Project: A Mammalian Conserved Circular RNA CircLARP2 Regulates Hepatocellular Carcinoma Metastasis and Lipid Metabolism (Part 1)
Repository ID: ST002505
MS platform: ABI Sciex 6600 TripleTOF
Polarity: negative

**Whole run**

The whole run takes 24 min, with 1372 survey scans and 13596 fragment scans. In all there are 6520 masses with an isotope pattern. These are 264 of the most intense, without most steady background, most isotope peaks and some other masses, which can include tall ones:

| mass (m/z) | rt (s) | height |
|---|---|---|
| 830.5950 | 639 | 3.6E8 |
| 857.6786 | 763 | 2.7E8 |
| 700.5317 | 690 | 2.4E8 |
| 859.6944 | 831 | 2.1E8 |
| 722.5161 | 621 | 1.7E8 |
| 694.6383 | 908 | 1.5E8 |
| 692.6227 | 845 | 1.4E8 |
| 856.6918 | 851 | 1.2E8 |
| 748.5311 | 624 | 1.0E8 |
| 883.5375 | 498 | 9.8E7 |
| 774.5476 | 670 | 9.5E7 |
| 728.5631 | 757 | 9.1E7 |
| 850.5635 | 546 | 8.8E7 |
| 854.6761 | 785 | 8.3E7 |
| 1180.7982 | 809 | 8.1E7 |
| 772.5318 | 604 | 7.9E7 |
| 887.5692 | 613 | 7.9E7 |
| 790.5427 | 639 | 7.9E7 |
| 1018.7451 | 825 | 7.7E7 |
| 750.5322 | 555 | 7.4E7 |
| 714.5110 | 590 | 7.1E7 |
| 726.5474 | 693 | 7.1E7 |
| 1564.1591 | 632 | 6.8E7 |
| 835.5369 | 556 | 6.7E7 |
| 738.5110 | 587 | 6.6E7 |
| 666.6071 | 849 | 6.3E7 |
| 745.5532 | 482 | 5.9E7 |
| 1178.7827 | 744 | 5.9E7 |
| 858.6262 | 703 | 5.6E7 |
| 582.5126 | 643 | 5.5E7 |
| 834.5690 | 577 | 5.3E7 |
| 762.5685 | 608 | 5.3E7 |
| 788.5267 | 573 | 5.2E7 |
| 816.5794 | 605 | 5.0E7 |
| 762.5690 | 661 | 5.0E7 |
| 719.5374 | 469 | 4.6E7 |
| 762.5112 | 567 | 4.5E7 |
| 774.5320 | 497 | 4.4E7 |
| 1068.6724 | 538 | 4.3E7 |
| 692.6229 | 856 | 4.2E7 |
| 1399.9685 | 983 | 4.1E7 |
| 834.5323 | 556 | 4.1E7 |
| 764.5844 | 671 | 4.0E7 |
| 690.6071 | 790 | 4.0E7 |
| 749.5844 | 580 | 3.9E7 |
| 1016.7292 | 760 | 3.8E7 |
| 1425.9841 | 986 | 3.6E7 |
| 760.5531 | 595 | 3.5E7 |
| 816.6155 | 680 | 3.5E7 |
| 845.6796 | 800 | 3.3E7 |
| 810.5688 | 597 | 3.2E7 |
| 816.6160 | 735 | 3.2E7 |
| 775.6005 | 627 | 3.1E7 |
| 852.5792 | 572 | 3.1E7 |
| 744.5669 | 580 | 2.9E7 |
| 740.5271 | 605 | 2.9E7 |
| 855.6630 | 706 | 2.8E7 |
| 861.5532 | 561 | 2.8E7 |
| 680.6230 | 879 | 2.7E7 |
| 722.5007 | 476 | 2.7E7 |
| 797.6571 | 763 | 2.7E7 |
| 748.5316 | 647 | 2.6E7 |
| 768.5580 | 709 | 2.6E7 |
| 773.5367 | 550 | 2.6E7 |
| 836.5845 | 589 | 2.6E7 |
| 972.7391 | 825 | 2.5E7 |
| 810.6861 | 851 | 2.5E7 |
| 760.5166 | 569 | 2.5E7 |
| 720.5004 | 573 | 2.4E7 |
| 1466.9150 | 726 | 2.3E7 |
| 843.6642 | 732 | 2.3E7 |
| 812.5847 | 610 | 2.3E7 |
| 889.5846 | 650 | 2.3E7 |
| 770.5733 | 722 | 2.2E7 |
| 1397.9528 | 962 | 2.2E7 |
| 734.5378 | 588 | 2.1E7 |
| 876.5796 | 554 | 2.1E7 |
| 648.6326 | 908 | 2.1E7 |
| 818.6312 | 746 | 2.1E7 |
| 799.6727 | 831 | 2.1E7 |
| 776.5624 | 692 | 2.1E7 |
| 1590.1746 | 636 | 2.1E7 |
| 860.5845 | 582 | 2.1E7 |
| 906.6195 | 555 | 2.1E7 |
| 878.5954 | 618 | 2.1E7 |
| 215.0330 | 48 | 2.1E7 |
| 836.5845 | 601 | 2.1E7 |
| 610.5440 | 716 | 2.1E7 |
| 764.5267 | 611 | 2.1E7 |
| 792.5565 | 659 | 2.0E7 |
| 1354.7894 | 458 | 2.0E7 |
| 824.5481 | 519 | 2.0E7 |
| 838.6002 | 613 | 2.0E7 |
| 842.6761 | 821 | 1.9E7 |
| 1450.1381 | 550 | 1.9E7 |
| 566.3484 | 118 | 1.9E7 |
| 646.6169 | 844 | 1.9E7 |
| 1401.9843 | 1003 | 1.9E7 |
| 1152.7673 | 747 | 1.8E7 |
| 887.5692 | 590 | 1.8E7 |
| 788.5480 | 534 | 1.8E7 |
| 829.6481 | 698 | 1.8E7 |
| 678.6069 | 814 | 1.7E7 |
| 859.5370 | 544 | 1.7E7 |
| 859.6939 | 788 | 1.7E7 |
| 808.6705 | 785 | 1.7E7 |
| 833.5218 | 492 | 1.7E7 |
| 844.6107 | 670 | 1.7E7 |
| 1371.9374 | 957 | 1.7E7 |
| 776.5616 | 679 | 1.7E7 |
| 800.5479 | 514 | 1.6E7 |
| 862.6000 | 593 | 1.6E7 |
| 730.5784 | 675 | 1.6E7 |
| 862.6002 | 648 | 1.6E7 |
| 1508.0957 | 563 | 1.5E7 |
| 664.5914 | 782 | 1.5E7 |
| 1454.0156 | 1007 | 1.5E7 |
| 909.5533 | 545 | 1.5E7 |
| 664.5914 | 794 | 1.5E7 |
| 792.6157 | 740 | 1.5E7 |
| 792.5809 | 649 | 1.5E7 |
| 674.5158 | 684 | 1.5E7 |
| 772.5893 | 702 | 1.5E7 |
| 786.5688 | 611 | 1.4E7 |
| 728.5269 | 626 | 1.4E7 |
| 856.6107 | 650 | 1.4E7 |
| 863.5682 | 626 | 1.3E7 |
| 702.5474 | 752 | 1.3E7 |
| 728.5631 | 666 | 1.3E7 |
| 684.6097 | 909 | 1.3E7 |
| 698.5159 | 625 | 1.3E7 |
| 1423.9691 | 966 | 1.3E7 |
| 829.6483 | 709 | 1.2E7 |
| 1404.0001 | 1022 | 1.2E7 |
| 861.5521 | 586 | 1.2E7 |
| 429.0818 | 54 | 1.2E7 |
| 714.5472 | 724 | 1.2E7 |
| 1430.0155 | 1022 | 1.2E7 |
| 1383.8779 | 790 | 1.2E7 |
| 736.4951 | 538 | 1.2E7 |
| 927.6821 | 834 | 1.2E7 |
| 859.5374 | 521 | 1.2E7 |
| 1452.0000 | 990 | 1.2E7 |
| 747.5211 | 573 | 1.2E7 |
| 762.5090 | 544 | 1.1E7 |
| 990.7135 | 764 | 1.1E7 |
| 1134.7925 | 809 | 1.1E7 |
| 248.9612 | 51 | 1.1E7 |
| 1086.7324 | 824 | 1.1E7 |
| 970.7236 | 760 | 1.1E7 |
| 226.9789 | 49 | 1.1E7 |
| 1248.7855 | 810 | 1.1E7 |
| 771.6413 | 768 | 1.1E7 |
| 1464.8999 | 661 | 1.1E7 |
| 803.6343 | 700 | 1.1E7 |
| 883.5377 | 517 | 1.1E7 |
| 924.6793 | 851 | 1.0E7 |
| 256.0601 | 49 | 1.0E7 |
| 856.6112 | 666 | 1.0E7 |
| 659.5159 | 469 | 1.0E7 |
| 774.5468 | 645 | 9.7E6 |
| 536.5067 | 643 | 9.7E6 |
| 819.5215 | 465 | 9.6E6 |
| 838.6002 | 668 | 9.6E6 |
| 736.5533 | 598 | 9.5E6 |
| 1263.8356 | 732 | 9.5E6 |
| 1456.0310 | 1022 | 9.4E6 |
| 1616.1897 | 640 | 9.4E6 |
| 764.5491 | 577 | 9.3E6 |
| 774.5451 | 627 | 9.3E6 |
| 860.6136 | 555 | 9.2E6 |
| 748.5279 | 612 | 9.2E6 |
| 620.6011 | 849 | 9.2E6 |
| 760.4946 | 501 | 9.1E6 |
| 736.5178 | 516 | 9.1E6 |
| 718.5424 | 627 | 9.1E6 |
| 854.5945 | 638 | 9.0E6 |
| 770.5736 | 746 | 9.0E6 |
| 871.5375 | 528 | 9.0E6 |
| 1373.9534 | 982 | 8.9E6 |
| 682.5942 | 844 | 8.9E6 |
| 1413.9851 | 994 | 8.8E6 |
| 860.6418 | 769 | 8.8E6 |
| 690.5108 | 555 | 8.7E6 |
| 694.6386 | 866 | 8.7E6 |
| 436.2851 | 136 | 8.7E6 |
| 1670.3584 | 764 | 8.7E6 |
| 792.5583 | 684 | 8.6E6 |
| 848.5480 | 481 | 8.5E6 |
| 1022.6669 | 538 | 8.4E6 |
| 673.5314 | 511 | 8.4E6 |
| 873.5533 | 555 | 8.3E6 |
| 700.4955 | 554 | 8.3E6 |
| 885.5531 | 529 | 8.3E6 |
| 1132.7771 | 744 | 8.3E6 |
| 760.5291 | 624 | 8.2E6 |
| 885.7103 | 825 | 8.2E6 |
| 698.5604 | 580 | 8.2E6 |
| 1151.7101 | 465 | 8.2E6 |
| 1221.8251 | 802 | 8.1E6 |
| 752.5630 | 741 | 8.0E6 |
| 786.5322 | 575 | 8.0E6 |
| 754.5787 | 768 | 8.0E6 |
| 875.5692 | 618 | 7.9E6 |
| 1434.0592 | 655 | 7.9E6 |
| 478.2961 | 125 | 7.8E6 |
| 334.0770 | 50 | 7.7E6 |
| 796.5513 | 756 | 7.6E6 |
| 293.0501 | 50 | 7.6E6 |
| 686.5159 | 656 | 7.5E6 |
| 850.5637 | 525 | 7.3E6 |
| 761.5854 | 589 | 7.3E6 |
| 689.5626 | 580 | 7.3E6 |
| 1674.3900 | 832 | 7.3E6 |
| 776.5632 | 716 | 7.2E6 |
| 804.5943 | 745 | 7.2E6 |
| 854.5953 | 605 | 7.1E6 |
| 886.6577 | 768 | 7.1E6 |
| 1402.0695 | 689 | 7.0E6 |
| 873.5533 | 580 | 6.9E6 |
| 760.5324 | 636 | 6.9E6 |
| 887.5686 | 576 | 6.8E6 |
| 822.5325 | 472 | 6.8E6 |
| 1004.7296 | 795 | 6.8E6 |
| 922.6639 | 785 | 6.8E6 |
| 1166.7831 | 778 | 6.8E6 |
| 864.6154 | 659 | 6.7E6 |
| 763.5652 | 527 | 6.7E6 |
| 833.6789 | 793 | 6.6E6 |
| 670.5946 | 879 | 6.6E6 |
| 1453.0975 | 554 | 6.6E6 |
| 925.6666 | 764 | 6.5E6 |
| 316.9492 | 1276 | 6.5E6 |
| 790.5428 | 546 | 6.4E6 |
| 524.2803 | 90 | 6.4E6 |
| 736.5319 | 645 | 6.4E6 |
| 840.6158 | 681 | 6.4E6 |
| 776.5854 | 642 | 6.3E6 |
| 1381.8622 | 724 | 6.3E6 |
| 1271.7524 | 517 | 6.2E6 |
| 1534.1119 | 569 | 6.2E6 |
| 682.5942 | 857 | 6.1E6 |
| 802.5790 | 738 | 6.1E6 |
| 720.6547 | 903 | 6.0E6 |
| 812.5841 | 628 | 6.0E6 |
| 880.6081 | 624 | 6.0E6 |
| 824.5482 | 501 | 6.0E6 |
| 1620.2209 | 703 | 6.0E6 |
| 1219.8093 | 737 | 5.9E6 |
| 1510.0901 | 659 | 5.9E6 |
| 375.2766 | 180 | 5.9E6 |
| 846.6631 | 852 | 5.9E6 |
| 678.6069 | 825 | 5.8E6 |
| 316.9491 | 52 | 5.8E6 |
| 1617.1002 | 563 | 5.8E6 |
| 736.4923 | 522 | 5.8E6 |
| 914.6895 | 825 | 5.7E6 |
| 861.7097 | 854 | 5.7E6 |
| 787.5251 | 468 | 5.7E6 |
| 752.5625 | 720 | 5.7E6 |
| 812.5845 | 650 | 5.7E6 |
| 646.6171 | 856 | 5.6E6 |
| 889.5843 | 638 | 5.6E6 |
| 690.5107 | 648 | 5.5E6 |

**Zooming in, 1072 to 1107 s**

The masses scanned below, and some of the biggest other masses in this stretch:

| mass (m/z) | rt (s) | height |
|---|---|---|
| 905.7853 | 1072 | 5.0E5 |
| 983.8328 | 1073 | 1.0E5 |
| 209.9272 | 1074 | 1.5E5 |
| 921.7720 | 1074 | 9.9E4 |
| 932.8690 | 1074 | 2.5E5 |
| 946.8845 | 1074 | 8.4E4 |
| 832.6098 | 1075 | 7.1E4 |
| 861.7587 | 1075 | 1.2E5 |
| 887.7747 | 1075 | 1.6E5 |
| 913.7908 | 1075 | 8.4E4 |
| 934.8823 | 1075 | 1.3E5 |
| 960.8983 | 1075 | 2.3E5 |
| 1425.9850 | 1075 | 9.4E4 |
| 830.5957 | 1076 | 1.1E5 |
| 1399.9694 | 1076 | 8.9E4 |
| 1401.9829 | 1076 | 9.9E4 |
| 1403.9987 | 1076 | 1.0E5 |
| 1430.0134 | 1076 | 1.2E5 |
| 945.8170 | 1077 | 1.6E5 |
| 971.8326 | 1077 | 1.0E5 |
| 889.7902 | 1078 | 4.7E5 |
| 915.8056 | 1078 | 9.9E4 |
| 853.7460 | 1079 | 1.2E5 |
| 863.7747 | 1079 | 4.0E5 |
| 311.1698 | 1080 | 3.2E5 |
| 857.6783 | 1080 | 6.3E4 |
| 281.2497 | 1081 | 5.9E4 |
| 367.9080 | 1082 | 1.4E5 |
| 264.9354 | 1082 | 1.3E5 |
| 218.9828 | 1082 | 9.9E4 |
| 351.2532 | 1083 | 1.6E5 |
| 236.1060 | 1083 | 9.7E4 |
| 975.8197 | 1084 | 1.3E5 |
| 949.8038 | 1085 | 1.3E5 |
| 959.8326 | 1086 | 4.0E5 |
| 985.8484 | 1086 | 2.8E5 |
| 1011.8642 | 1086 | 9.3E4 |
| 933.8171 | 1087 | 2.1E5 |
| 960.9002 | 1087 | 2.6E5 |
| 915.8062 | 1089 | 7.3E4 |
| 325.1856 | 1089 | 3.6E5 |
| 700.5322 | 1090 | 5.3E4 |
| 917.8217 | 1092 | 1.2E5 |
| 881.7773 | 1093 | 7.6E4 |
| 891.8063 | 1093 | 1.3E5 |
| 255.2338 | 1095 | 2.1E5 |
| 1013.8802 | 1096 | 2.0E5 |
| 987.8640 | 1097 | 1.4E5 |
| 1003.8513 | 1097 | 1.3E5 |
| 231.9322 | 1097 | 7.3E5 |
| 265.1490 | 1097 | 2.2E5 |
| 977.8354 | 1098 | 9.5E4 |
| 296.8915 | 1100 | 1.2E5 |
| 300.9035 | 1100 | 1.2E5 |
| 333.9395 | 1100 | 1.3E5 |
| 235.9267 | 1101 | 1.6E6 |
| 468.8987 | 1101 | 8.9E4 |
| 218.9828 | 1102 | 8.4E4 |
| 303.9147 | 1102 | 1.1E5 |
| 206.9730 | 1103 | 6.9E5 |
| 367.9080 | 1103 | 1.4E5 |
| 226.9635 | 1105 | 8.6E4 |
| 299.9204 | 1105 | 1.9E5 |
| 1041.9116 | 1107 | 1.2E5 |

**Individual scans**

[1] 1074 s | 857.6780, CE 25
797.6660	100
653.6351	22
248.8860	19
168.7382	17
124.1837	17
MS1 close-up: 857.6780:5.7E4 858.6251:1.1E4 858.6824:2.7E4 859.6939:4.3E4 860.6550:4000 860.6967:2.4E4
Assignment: Tentative composition C48H94N2O8P-.

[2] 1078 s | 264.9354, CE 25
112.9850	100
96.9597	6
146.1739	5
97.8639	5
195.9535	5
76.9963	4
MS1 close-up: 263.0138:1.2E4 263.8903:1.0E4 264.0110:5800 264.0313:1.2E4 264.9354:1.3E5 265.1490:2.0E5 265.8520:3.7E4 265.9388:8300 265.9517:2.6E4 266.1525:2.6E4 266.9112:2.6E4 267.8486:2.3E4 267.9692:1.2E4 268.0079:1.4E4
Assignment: Reads as inorganic or metal-containing ion. Confidence 0.65. The spectrum may be mixed.

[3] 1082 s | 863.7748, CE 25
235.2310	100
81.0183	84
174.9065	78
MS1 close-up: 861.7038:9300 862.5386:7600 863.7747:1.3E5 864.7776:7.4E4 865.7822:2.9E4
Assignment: Tentative composition C54H103O7-. Some main peaks are unassigned, so the spectrum may be mixed.

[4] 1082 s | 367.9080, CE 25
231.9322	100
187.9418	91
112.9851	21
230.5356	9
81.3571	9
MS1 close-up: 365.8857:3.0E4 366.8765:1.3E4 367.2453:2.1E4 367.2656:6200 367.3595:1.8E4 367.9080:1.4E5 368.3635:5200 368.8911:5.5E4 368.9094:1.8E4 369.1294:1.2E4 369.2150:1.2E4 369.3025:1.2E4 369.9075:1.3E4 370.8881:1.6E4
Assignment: Reads as inorganic or metal-containing ion. Confidence 0.80.

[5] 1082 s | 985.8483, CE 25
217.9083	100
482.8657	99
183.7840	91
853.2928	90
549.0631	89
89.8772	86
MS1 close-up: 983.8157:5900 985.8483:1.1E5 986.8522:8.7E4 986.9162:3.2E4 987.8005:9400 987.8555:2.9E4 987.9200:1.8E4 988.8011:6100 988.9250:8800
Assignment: Tentative composition C62H113O8-. Some main peaks are unassigned, so the spectrum may be mixed.

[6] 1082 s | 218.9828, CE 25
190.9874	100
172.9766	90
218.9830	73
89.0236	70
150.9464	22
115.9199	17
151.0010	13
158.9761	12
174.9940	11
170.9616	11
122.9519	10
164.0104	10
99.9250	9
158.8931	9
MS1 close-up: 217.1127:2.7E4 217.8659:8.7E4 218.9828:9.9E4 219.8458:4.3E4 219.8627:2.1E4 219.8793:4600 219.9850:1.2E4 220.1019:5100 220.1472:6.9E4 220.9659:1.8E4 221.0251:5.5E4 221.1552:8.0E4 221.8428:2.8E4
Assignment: Reads as inorganic or metal-containing ion. Confidence 0.80.

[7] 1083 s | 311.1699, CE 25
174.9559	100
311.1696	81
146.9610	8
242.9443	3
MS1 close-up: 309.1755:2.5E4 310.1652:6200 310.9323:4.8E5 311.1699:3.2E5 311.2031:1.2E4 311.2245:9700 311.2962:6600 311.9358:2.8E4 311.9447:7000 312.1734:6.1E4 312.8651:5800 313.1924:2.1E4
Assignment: Tentative composition C17H27O3S-. This spectrum alone may not be enough to confirm it. Some main peaks are unassigned, so the spectrum may be mixed. The spectrum may be mixed.

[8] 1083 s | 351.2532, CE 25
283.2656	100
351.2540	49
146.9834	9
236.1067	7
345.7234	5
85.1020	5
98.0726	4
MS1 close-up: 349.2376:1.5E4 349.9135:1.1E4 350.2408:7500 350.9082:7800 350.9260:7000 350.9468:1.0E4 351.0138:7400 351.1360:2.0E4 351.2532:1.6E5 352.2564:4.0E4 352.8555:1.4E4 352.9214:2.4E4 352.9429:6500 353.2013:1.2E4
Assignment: Tentative composition C19H36NaO4-. This ion alone may not settle the call. Confidence 0.88.
Annotated peaks:
- 351.2540 precursor
- 283.2656 C18H35O2- loss of CHNaO2
- 85.1020 C6H13-

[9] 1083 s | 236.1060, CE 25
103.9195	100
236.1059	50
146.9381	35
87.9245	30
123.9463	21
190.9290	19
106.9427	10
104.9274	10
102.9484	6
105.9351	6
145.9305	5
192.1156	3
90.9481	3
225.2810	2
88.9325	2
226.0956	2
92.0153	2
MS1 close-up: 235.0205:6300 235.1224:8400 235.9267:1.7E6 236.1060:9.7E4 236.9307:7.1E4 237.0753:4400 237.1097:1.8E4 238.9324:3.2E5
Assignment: Reads as inorganic or metal-containing ion. Confidence 0.80. The spectrum may be mixed.

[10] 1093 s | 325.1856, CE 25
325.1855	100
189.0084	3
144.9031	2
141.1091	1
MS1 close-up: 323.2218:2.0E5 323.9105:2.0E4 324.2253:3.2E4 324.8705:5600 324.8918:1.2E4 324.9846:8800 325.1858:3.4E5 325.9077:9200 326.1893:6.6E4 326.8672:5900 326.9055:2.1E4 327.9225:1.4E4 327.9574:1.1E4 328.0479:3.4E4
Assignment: Tentative composition C18H29O3S-.

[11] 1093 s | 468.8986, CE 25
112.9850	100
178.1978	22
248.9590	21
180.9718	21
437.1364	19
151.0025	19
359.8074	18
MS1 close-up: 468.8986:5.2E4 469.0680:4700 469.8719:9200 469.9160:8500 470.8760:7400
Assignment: Reads as salt cluster ion (C7H3O10F6Na3K-). Confidence 0.67.

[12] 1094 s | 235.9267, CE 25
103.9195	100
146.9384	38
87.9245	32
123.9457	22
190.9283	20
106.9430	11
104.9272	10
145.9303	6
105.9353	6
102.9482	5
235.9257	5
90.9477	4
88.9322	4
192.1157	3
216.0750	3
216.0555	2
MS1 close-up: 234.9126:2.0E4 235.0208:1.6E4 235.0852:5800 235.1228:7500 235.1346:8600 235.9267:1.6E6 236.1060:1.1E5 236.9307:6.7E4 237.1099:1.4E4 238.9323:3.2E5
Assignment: Reads as inorganic or metal-containing ion. Confidence 0.80.

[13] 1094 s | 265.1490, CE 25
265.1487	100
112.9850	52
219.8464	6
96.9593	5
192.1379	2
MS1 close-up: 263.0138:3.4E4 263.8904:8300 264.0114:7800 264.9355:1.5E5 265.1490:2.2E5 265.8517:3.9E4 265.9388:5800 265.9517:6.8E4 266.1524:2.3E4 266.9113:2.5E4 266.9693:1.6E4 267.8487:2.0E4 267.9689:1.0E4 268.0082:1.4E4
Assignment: Tentative composition C12H25O4S-.

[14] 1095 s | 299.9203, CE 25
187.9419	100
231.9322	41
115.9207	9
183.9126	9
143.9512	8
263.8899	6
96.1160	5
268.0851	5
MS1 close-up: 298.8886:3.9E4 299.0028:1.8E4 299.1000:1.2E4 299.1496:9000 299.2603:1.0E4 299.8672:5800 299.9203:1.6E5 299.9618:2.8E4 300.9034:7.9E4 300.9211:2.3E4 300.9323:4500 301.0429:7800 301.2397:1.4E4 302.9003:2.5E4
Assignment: Reads as inorganic or metal-containing ion. Confidence 0.80.

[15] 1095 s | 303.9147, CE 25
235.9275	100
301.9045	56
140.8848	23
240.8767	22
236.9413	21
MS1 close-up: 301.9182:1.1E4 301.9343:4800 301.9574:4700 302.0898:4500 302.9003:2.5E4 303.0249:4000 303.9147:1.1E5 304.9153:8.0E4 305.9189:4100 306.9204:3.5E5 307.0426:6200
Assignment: Reads as inorganic or metal-containing ion. Confidence 0.65.

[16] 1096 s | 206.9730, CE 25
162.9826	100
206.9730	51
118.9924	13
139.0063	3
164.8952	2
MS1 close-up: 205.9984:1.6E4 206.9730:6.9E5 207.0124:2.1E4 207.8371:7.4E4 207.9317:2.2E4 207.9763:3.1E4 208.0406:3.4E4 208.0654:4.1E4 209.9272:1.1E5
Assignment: Reads as inorganic or metal-containing ion. Confidence 0.80.

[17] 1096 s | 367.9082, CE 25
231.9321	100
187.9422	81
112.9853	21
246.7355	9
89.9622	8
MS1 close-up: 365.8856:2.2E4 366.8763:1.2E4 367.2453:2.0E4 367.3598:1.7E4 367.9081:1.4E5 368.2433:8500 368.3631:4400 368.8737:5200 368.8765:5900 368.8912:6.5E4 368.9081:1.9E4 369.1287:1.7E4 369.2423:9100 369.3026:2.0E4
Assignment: Reads as inorganic or metal-containing ion. Confidence 0.80.

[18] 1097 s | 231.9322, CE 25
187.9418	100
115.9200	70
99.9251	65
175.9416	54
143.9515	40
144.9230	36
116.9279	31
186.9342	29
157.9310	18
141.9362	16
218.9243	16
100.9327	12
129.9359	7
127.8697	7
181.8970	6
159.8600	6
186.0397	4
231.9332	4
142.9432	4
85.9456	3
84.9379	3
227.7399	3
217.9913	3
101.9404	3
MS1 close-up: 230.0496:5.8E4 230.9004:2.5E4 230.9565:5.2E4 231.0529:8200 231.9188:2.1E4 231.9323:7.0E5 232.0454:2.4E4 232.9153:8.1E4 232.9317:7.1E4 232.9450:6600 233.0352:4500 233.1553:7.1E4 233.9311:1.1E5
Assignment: Reads as inorganic or metal-containing ion. Confidence 0.80.

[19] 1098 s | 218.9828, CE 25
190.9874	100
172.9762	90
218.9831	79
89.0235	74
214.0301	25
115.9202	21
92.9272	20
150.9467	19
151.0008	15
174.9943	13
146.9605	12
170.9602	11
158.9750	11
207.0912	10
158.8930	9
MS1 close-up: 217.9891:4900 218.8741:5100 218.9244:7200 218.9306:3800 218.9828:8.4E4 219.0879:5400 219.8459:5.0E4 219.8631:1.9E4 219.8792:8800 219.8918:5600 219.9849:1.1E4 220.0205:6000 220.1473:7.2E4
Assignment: Reads as inorganic or metal-containing ion. Confidence 0.80.

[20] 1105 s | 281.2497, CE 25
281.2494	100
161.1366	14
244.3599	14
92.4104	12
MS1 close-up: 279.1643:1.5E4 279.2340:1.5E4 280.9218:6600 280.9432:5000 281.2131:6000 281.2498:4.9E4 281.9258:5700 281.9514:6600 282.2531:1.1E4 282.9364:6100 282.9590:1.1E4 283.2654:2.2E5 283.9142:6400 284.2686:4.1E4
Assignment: The ion is C18H33O2-. May be an in-source fragment.

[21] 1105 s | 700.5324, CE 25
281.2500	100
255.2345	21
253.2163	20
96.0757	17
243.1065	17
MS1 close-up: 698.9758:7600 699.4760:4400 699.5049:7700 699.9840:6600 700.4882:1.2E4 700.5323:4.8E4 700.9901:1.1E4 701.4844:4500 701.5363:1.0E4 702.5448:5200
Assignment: C39H75NO7P-; most likely C39H76NO7P as [M-H]-. No structure assigned. Confidence 0.81.
Annotated peaks:
- 281.2500 C18H33O2-
- 255.2345 C16H31O2-
Candidates for C39H76NO7P [M-H]-, with the chance of each:
- CCCCCCCCC=CCCCCCCCC(=O)OC(COC(=O)CCCCCCCCCCCCCCC)COP(=O)(O)CCN 0.22
- none of these 0.78

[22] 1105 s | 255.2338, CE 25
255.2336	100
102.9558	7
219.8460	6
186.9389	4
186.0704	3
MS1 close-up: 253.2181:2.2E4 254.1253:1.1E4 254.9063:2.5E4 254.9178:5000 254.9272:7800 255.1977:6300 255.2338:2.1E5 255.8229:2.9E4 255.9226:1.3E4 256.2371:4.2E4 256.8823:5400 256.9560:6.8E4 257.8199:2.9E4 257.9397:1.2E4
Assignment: Tentative composition C16H31O2-. This scan alone may not settle the call.

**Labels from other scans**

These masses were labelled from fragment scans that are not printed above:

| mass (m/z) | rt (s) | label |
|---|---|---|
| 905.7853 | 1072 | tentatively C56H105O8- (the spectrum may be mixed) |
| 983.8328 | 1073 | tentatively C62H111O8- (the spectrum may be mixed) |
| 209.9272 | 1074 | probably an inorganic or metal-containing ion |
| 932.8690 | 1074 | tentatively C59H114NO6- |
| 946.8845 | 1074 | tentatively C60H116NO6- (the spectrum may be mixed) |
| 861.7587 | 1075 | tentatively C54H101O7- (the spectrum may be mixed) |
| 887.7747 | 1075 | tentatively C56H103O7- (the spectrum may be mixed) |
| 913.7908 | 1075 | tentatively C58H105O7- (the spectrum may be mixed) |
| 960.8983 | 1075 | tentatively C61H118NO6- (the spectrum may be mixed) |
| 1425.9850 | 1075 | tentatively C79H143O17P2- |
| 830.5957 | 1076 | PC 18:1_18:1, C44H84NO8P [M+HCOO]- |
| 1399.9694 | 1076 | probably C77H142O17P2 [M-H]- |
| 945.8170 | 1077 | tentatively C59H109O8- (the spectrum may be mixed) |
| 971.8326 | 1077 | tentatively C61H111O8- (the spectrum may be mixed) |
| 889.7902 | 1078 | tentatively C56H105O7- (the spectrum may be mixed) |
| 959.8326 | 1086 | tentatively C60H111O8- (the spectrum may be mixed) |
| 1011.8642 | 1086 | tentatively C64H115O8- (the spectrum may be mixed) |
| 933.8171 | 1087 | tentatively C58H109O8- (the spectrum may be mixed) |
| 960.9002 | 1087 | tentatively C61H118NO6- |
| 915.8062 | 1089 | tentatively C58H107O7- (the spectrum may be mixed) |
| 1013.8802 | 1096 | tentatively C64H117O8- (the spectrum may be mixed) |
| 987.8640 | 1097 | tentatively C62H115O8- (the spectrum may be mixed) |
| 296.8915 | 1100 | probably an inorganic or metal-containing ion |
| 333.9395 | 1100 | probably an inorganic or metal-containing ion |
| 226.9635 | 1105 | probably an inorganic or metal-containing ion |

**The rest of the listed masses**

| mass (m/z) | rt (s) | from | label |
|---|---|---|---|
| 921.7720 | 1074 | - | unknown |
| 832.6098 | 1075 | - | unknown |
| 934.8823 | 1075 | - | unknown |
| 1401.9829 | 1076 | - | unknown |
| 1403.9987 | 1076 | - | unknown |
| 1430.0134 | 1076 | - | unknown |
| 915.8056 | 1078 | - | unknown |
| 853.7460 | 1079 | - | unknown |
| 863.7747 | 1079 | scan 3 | tentatively C54H103O7- (the spectrum may be mixed) |
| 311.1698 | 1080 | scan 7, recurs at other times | tentatively C17H27O3S- (the spectrum may be mixed) (perhaps background, or a peak's tail) |
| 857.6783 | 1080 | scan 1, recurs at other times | tentatively C48H94N2O8P- (perhaps background, or a peak's tail) |
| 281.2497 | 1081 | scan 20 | probably C18H33O2- |
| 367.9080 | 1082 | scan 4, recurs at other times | probably an inorganic or metal-containing ion (perhaps background, or a peak's tail) |
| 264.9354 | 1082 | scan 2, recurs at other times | probably an inorganic or metal-containing ion (perhaps background, or a peak's tail) |
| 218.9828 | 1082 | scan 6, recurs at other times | probably an inorganic or metal-containing ion (perhaps background, or a peak's tail) |
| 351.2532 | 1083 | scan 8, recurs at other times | tentatively C19H36NaO4- (perhaps background, or a peak's tail) |
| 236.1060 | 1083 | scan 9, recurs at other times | probably an inorganic or metal-containing ion (perhaps background, or a peak's tail) |
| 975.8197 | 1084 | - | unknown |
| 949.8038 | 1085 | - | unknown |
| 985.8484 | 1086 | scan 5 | tentatively C62H113O8- (the spectrum may be mixed) |
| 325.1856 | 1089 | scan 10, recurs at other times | tentatively C18H29O3S- (perhaps background, or a peak's tail) |
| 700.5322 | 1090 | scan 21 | probably C39H76NO7P [M-H]- |
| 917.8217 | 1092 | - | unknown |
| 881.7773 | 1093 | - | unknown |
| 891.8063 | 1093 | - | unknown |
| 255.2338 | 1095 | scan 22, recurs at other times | tentatively C16H31O2- (perhaps background, or a peak's tail) |
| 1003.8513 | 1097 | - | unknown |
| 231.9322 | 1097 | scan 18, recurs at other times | probably an inorganic or metal-containing ion (perhaps background, or a peak's tail) |
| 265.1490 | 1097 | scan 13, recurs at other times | tentatively C12H25O4S- (perhaps background, or a peak's tail) |
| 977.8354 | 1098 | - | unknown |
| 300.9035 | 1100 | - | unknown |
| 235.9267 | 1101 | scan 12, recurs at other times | probably an inorganic or metal-containing ion (perhaps background, or a peak's tail) |
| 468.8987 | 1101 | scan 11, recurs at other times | probably a salt cluster ion (perhaps background, or a peak's tail) |
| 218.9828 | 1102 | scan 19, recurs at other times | probably an inorganic or metal-containing ion (perhaps background, or a peak's tail) |
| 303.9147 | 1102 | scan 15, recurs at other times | probably an inorganic or metal-containing ion (perhaps background, or a peak's tail) |
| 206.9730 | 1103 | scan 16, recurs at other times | probably an inorganic or metal-containing ion (perhaps background, or a peak's tail) |
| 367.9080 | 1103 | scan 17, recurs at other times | probably an inorganic or metal-containing ion (perhaps background, or a peak's tail) |
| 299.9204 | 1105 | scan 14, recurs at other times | probably an inorganic or metal-containing ion (perhaps background, or a peak's tail) |
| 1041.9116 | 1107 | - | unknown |